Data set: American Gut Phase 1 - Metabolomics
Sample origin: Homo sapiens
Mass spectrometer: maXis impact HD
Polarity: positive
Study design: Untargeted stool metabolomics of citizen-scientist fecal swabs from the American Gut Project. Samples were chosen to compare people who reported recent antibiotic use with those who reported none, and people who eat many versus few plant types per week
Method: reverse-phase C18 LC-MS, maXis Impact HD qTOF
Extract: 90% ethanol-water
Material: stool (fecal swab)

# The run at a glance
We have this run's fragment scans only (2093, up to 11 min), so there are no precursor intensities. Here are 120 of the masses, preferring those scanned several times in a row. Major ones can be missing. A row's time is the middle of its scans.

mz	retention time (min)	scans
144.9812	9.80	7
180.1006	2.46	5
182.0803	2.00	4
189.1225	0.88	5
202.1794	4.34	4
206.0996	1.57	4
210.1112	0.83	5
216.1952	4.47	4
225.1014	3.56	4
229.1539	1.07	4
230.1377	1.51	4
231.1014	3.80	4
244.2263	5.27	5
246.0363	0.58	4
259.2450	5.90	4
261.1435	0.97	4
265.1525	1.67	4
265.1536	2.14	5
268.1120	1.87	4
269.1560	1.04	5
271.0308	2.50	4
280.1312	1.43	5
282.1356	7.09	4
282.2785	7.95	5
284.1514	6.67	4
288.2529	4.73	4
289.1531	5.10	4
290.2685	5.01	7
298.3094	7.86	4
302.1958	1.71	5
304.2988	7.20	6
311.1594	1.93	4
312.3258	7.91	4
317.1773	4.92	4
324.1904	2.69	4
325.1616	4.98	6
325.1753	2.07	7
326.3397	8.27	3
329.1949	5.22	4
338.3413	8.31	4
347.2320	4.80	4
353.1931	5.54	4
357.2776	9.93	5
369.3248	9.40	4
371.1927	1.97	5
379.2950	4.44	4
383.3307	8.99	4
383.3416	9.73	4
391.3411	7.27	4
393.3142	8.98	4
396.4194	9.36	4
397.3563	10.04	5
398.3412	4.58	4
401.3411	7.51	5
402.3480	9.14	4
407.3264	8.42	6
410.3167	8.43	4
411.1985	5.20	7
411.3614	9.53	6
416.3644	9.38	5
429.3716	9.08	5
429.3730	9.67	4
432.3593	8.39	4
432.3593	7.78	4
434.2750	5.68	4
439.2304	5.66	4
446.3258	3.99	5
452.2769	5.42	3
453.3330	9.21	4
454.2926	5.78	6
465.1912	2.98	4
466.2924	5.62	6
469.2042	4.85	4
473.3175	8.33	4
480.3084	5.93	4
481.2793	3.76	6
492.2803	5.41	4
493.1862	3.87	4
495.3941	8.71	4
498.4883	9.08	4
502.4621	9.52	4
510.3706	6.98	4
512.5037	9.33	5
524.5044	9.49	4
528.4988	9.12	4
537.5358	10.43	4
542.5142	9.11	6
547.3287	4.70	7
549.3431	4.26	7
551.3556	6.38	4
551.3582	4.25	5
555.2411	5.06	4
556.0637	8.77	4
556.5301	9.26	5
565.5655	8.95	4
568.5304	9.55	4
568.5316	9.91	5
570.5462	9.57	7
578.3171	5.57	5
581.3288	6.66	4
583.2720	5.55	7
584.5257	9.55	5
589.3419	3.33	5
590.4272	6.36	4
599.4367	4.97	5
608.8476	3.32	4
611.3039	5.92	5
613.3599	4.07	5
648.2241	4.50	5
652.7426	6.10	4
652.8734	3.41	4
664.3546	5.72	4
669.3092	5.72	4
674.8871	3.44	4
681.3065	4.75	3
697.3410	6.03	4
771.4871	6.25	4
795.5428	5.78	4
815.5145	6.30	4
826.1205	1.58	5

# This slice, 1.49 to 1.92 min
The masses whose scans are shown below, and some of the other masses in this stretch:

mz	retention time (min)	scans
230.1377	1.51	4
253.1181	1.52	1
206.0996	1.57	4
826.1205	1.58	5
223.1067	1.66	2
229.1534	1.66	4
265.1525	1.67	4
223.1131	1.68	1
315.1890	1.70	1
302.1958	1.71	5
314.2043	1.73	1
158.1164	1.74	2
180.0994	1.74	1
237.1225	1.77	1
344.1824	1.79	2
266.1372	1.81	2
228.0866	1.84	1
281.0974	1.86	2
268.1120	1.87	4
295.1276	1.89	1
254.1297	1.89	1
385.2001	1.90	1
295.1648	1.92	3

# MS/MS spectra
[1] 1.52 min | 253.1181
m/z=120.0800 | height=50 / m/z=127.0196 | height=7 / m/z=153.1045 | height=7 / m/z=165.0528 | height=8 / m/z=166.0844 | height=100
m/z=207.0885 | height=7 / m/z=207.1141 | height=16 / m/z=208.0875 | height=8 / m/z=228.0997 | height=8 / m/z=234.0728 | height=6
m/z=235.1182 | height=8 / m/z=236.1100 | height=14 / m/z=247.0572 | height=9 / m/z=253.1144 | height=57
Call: Formula candidates: C12H17N2O4+ 0.87. If right, neutral C12H16N2O4, [M+H]+. Under C12H17N2O4+: fragment formulas: 166.0844 C9H12NO2+, 165.0528 C9H9O3+, 120.0800 C8H10N+. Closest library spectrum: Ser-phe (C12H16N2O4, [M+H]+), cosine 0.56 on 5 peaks; too weak to name it.

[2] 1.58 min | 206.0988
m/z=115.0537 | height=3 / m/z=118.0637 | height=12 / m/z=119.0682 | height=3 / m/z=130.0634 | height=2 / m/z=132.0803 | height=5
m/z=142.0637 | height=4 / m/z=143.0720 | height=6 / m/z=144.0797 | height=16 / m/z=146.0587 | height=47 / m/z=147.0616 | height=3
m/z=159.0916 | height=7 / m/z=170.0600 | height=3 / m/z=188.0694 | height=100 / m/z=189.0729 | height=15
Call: Fragments with one fitting formula: 144.0797 C10H10N+, 132.0803 C9H10N+.

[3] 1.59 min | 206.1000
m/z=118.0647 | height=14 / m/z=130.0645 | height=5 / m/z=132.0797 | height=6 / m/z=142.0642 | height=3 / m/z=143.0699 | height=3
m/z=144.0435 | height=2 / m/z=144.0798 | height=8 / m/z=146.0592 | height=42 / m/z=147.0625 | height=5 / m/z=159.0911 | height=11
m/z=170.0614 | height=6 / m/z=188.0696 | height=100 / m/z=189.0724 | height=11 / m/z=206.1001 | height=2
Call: Likely Tryptophan, NC(Cc1c[nH]c2ccccc12)C(=O)O (C11H12N2O2, [M+H]+). What was isolated is the M+1 isotope of that ion.

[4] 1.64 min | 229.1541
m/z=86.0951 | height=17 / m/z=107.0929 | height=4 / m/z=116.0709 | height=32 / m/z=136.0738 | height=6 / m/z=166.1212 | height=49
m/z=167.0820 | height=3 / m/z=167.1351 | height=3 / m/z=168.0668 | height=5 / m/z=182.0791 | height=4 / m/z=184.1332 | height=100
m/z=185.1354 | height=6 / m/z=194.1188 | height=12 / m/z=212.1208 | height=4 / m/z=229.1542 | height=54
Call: C11H21N2O3+; most likely C11H20N2O3 as [M+H]+. No structure assigned. Class: Carboxylic acids and derivatives.
Peaks:
m/z 86.0951 C5H12N+ loss of C6H9NO3
m/z 116.0709 C5H10NO2+ loss of C6H11NO
m/z 136.0738 C8H10NO+
m/z 166.1212 C10H16NO+ loss of CH5NO2
m/z 184.1332 C10H18NO2+ loss of CH3NO
m/z 229.1542 C11H21N2O3+ (precursor)

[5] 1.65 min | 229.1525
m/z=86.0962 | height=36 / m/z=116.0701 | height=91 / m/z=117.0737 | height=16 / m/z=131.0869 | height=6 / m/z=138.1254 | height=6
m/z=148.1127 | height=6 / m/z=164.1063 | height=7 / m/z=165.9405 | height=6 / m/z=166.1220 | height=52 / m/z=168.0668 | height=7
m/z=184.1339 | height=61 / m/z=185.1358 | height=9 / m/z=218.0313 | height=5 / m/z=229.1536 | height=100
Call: C11H21N2O3+; most likely C11H20N2O3 as [M+H]+. No structure assigned. Class: Carboxylic acids and derivatives. This scan alone may not settle the call.
Ranked candidates for C11H20N2O3 [M+H]+:
0.17 H-Ile-Pro-OH, CCC(C)C(N)C(=O)N1CCCC1C(=O)O
0.06 Leucylproline, CC(C)CC(N)C(=O)N1CCCC1C(=O)O
0.77 other
Peaks:
m/z 86.0962 C5H12N+ loss of C6H9NO3
m/z 116.0701 C5H10NO2+ loss of C6H11NO
m/z 164.1063 C10H14NO+
m/z 166.1220 C10H16NO+ loss of CH5NO2
m/z 229.1536 C11H21N2O3+ (precursor)

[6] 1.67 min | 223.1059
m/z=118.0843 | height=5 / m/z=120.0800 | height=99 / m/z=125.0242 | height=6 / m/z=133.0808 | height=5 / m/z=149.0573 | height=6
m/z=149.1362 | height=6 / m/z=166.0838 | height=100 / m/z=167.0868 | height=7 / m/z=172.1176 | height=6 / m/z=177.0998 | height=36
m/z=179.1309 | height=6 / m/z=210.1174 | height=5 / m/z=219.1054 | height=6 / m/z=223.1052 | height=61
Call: The ion is C11H15N2O3+. This scan alone may not settle the call.

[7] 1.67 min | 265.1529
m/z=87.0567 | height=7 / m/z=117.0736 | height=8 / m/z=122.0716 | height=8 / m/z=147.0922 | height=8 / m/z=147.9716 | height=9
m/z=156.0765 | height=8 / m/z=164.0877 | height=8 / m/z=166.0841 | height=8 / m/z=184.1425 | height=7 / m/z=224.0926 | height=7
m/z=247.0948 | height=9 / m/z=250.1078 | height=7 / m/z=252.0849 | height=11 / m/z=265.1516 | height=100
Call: Best ion formula, uncertain: C14H21N2O3+. This spectrum alone may not be enough to confirm it.

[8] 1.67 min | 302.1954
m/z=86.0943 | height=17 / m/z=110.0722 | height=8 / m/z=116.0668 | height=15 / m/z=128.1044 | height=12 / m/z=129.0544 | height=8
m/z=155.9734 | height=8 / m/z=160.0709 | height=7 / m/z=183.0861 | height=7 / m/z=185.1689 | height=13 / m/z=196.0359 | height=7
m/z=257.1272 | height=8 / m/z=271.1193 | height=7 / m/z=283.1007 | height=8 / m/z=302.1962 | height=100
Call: Best ion formula, uncertain: C15H28NO5+. This scan alone may not settle the call.

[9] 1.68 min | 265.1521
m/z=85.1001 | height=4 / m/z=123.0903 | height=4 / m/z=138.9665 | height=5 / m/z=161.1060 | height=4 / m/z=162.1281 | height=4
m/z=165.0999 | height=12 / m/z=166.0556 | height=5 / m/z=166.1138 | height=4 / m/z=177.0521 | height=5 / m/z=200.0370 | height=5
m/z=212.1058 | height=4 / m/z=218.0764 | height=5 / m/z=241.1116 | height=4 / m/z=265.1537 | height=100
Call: Fragments with one fitting formula: 85.1001 C6H13+.

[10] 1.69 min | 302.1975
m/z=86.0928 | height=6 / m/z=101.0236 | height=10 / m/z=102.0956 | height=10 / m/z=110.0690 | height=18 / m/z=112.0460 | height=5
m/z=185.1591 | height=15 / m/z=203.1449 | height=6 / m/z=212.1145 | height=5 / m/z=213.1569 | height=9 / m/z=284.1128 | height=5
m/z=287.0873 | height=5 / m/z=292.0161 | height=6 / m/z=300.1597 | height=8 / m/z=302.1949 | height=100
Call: Best ion formula, uncertain: C15H28NO5+. This scan alone may not settle the call.

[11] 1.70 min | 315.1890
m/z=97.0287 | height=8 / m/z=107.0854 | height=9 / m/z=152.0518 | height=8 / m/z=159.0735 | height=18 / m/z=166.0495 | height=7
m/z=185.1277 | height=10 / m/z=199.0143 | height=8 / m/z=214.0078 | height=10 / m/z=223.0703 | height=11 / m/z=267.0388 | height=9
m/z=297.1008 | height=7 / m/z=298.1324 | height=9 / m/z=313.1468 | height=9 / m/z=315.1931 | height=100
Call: Fragments with one fitting formula: 107.0854 C8H11+, 97.0287 C5H5O2+.

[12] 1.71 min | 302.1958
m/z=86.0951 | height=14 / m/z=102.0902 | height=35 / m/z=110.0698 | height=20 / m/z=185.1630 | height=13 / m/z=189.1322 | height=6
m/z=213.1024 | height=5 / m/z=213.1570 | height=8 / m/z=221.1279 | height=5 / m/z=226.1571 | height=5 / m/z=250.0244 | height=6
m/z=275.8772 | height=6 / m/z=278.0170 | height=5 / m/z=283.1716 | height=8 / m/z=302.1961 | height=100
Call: The ion is C15H28NO5+. This scan alone may not settle the call.

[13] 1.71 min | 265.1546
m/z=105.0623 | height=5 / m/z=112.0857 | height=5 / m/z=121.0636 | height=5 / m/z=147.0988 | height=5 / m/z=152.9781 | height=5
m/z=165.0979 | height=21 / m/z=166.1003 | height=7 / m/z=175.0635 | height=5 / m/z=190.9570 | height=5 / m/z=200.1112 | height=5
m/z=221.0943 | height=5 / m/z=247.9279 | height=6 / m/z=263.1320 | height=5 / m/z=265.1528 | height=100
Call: Best ion formula, uncertain: C14H21N2O3+. This scan alone may not settle the call.

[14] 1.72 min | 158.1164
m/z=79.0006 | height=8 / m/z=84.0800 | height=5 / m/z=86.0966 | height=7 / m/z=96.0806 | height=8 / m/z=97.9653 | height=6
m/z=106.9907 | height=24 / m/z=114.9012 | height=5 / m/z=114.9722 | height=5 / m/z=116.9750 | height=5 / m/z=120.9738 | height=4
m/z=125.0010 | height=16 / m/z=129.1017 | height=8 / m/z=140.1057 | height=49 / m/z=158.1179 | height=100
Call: Best ion formula, uncertain: C8H16NO2+.

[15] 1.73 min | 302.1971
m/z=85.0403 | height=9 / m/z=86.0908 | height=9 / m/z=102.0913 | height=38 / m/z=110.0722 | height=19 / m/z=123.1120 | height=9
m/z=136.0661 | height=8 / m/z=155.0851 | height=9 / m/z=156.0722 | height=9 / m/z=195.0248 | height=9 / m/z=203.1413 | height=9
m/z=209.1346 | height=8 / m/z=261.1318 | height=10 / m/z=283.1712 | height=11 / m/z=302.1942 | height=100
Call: Best ion formula, uncertain: C15H28NO5+. This scan alone may not settle the call.

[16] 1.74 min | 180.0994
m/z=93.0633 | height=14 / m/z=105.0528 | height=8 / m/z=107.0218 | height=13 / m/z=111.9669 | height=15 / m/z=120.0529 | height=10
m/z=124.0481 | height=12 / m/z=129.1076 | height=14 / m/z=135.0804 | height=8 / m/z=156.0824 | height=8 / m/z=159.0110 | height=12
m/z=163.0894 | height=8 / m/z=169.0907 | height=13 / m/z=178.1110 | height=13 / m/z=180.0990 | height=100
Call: Best ion formula, uncertain: C8H15NNaO2+. Another ion of the same compound would help confirm this.

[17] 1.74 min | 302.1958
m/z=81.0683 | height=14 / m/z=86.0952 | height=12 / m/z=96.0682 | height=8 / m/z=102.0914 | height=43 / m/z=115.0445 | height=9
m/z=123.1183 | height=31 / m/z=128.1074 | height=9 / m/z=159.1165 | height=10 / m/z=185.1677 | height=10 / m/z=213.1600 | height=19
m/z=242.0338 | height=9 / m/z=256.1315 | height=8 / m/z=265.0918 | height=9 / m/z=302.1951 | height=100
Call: The ion is C15H28NO5+. This scan alone may not settle the call.

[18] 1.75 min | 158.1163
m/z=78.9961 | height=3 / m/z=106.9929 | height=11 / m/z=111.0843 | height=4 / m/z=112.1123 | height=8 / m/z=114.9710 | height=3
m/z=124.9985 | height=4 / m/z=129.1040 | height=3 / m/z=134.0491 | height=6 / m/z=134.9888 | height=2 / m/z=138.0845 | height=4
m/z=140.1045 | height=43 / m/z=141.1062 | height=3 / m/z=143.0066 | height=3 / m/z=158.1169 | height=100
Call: The ion is C8H16NO2+. This scan alone may not settle the call.

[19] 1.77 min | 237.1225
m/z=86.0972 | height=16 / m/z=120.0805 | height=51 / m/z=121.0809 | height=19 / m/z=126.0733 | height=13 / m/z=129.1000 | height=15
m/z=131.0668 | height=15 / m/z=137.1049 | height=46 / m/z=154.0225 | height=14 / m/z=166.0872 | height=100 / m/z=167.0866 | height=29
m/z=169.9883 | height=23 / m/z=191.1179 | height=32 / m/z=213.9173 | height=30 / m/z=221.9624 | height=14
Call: The ion is C12H17N2O3+.

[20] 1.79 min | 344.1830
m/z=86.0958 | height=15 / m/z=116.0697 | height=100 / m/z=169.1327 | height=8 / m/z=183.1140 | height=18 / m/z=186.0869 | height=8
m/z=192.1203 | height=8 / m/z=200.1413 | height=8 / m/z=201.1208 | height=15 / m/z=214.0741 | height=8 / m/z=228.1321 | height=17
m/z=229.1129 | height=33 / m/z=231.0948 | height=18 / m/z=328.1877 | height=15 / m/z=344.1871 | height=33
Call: Best ion formula, uncertain: C15H26N3O6+. This scan alone may not settle the call.
Ranked candidates for C15H25N3O6 [M+H]+:
0.11 Leu-Asp-Pro, CC(C)CC(N)C(=O)NC(CC(=O)O)C(=O)N1CCCC1C(=O)O
0.09 Ile-Asp-Pro, CCC(C)C(N)C(=O)NC(CC(=O)O)C(=O)N1CCCC1C(=O)O
0.07 Asp-Ile-Pro, CCC(C)C(NC(=O)C(N)CC(=O)O)C(=O)N1CCCC1C(=O)O
0.03 Asp-Leu-Pro, CC(C)CC(NC(=O)C(N)CC(=O)O)C(=O)N1CCCC1C(=O)O
0.70 other
Peaks:
m/z 86.0958 C5H12N+
m/z 116.0697 C5H10NO2+
m/z 169.1327 C9H17N2O+ loss of C6H9NO5
m/z 186.0869 C7H12N3O3+ loss of C8H14O3
m/z 200.1413 C14H18N+
m/z 201.1208 C9H17N2O3+ loss of C6H9NO3
m/z 228.1321 C10H18N3O3+ loss of C5H8O3
m/z 231.0948 C9H15N2O5+ loss of C6H11NO

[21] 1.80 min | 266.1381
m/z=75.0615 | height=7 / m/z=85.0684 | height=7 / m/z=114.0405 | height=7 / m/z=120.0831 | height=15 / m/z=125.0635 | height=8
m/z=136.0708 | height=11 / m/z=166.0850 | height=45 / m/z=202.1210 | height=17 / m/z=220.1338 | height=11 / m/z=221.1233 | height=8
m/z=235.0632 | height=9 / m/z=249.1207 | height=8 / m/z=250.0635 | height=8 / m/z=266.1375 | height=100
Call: The ion is C14H20NO4+.

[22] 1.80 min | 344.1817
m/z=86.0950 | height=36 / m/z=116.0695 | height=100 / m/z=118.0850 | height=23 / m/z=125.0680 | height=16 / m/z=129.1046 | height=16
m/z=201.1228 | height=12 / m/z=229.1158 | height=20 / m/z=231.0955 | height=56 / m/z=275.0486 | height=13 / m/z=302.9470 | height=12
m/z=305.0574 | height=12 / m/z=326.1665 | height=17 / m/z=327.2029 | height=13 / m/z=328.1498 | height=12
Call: Best ion formula, uncertain: C15H26N3O6+.
Ranked candidates for C15H25N3O6 [M+H]+:
0.15 Leu-Asp-Pro, CC(C)CC(N)C(=O)NC(CC(=O)O)C(=O)N1CCCC1C(=O)O
0.13 Ile-Asp-Pro, CCC(C)C(N)C(=O)NC(CC(=O)O)C(=O)N1CCCC1C(=O)O
0.10 Asp-Ile-Pro, CCC(C)C(NC(=O)C(N)CC(=O)O)C(=O)N1CCCC1C(=O)O
0.04 Asp-Leu-Pro, CC(C)CC(NC(=O)C(N)CC(=O)O)C(=O)N1CCCC1C(=O)O
0.58 other
Peaks:
m/z 86.0950 C5H12N+
m/z 116.0695 C5H10NO2+
m/z 118.0850 C5H12NO2+
m/z 201.1228 C9H17N2O3+ loss of C6H9NO3
m/z 229.1158 C10H17N2O4+ loss of C5H9NO2
m/z 231.0955 C9H15N2O5+ loss of C6H11NO
m/z 328.1498 C14H22N3O6+ loss of CH4

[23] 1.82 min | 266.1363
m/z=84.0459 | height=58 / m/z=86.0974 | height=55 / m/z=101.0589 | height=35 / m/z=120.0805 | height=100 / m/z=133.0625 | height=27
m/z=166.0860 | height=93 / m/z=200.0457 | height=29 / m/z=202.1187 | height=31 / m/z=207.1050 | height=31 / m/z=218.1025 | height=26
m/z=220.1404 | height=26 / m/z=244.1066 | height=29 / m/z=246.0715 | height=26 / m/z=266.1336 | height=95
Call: Precursor loses CH2O2 + H2O to 202.1187. Fragments with one fitting formula: 120.0805 C8H10N+. Possible markers: 120.0805 (phenylalanine immonium).

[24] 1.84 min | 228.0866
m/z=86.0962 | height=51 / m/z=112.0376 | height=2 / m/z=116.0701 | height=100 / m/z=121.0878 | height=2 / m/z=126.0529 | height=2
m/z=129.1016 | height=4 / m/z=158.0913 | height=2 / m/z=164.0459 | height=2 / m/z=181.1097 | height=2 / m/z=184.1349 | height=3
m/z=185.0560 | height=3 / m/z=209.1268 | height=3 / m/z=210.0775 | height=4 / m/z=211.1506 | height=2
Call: Best ion formula, uncertain: C10H14NO5+. This spectrum alone may not be enough to confirm it.
Peaks:
m/z 116.0701 C5H10NO2+ loss of C5H4O3

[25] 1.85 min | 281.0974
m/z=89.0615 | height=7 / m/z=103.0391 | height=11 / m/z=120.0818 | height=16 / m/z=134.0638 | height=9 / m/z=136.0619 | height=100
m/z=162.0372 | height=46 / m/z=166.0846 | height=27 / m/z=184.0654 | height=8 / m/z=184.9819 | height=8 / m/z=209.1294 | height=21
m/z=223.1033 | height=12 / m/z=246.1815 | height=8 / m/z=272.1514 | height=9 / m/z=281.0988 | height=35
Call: Best ion formula, uncertain: C10H13N6O4+. This scan alone may not settle the call.
Ranked candidates for C10H12N6O4 [M+H]+:
0.40 3-hydroxy-2-(7H-purin-6-ylcarbamoylamino)butanoic acid, CC(O)C(NC(=O)Nc1ncnc2nc[nH]c12)C(=O)O
0.60 other
Peaks:
m/z 103.0391 C4H7O3+ loss of C6H6N6O
m/z 136.0619 C5H6N5+ loss of C5H7NO4
m/z 281.0988 C10H13N6O4+ (precursor)

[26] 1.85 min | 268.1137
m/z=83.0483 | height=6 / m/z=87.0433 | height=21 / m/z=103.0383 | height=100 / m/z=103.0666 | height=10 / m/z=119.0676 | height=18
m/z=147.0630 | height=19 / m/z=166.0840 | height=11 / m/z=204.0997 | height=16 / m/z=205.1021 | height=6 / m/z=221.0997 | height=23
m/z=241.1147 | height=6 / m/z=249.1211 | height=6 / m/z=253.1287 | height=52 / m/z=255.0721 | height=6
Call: Fragments with one fitting formula: 103.0383 C4H7O3+, 87.0433 C4H7O2+.

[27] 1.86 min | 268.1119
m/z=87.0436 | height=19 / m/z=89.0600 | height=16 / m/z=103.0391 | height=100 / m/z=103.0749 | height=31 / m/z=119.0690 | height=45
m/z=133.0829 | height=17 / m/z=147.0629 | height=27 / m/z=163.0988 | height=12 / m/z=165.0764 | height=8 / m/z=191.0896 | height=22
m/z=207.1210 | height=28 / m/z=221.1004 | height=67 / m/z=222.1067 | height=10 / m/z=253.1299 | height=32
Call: Fragments with one fitting formula: 89.0600 C4H9O2+, 87.0436 C4H7O2+. Possible markers: 89.0600 (polyethylene glycol unit).

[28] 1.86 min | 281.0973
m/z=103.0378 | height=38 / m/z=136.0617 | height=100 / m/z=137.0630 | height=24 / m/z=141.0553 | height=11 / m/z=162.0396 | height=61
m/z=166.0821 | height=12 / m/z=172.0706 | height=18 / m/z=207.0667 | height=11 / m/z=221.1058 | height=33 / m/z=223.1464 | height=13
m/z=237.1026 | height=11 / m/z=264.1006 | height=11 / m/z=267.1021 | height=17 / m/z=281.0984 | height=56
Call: Fragments with one fitting formula: 103.0378 C4H7O3+. Formula candidates: C10H21N2O3S2+ 0.28.

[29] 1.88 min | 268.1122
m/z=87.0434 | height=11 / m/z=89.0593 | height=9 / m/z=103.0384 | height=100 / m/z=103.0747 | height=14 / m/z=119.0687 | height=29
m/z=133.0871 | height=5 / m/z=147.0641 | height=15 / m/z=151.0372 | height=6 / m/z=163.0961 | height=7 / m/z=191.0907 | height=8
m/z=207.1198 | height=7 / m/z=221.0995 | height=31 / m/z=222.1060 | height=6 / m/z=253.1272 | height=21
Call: Fragments with one fitting formula: 119.0687 C5H11O3+, 103.0384 C4H7O3+, 89.0593 C4H9O2+, 87.0434 C4H7O2+.

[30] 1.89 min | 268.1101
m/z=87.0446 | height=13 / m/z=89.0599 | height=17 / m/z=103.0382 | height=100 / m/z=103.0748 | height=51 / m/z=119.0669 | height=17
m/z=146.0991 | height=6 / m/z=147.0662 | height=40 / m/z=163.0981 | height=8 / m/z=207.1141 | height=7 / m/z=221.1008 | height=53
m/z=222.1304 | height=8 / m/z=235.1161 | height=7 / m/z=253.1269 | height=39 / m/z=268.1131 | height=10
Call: Fragments with one fitting formula: 89.0599 C4H9O2+, 87.0446 C4H7O2+. Possible markers: 89.0599 (polyethylene glycol unit).

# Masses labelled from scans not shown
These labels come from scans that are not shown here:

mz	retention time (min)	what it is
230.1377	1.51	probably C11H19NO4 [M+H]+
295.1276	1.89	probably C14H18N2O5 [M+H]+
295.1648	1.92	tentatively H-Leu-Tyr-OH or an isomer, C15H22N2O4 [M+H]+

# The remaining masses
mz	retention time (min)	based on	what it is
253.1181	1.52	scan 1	no label
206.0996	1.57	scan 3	perhaps an isotope peak of C11H13N2O2+
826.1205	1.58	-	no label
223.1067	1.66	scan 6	probably C11H15N2O3+
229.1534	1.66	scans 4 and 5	probably C11H20N2O3 [M+H]+
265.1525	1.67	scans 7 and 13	tentatively C14H21N2O3+
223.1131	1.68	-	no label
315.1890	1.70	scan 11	no label
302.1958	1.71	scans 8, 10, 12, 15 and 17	tentatively C15H28NO5+
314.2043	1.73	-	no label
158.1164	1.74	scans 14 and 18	tentatively C8H16NO2+
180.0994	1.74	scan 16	tentatively C8H15NNaO2+
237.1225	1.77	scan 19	probably C12H17N2O3+
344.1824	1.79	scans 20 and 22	tentatively C15H26N3O6+
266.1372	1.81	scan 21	probably C14H20NO4+
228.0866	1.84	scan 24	tentatively C10H14NO5+
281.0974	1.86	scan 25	tentatively C10H13N6O4+
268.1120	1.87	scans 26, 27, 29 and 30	no label
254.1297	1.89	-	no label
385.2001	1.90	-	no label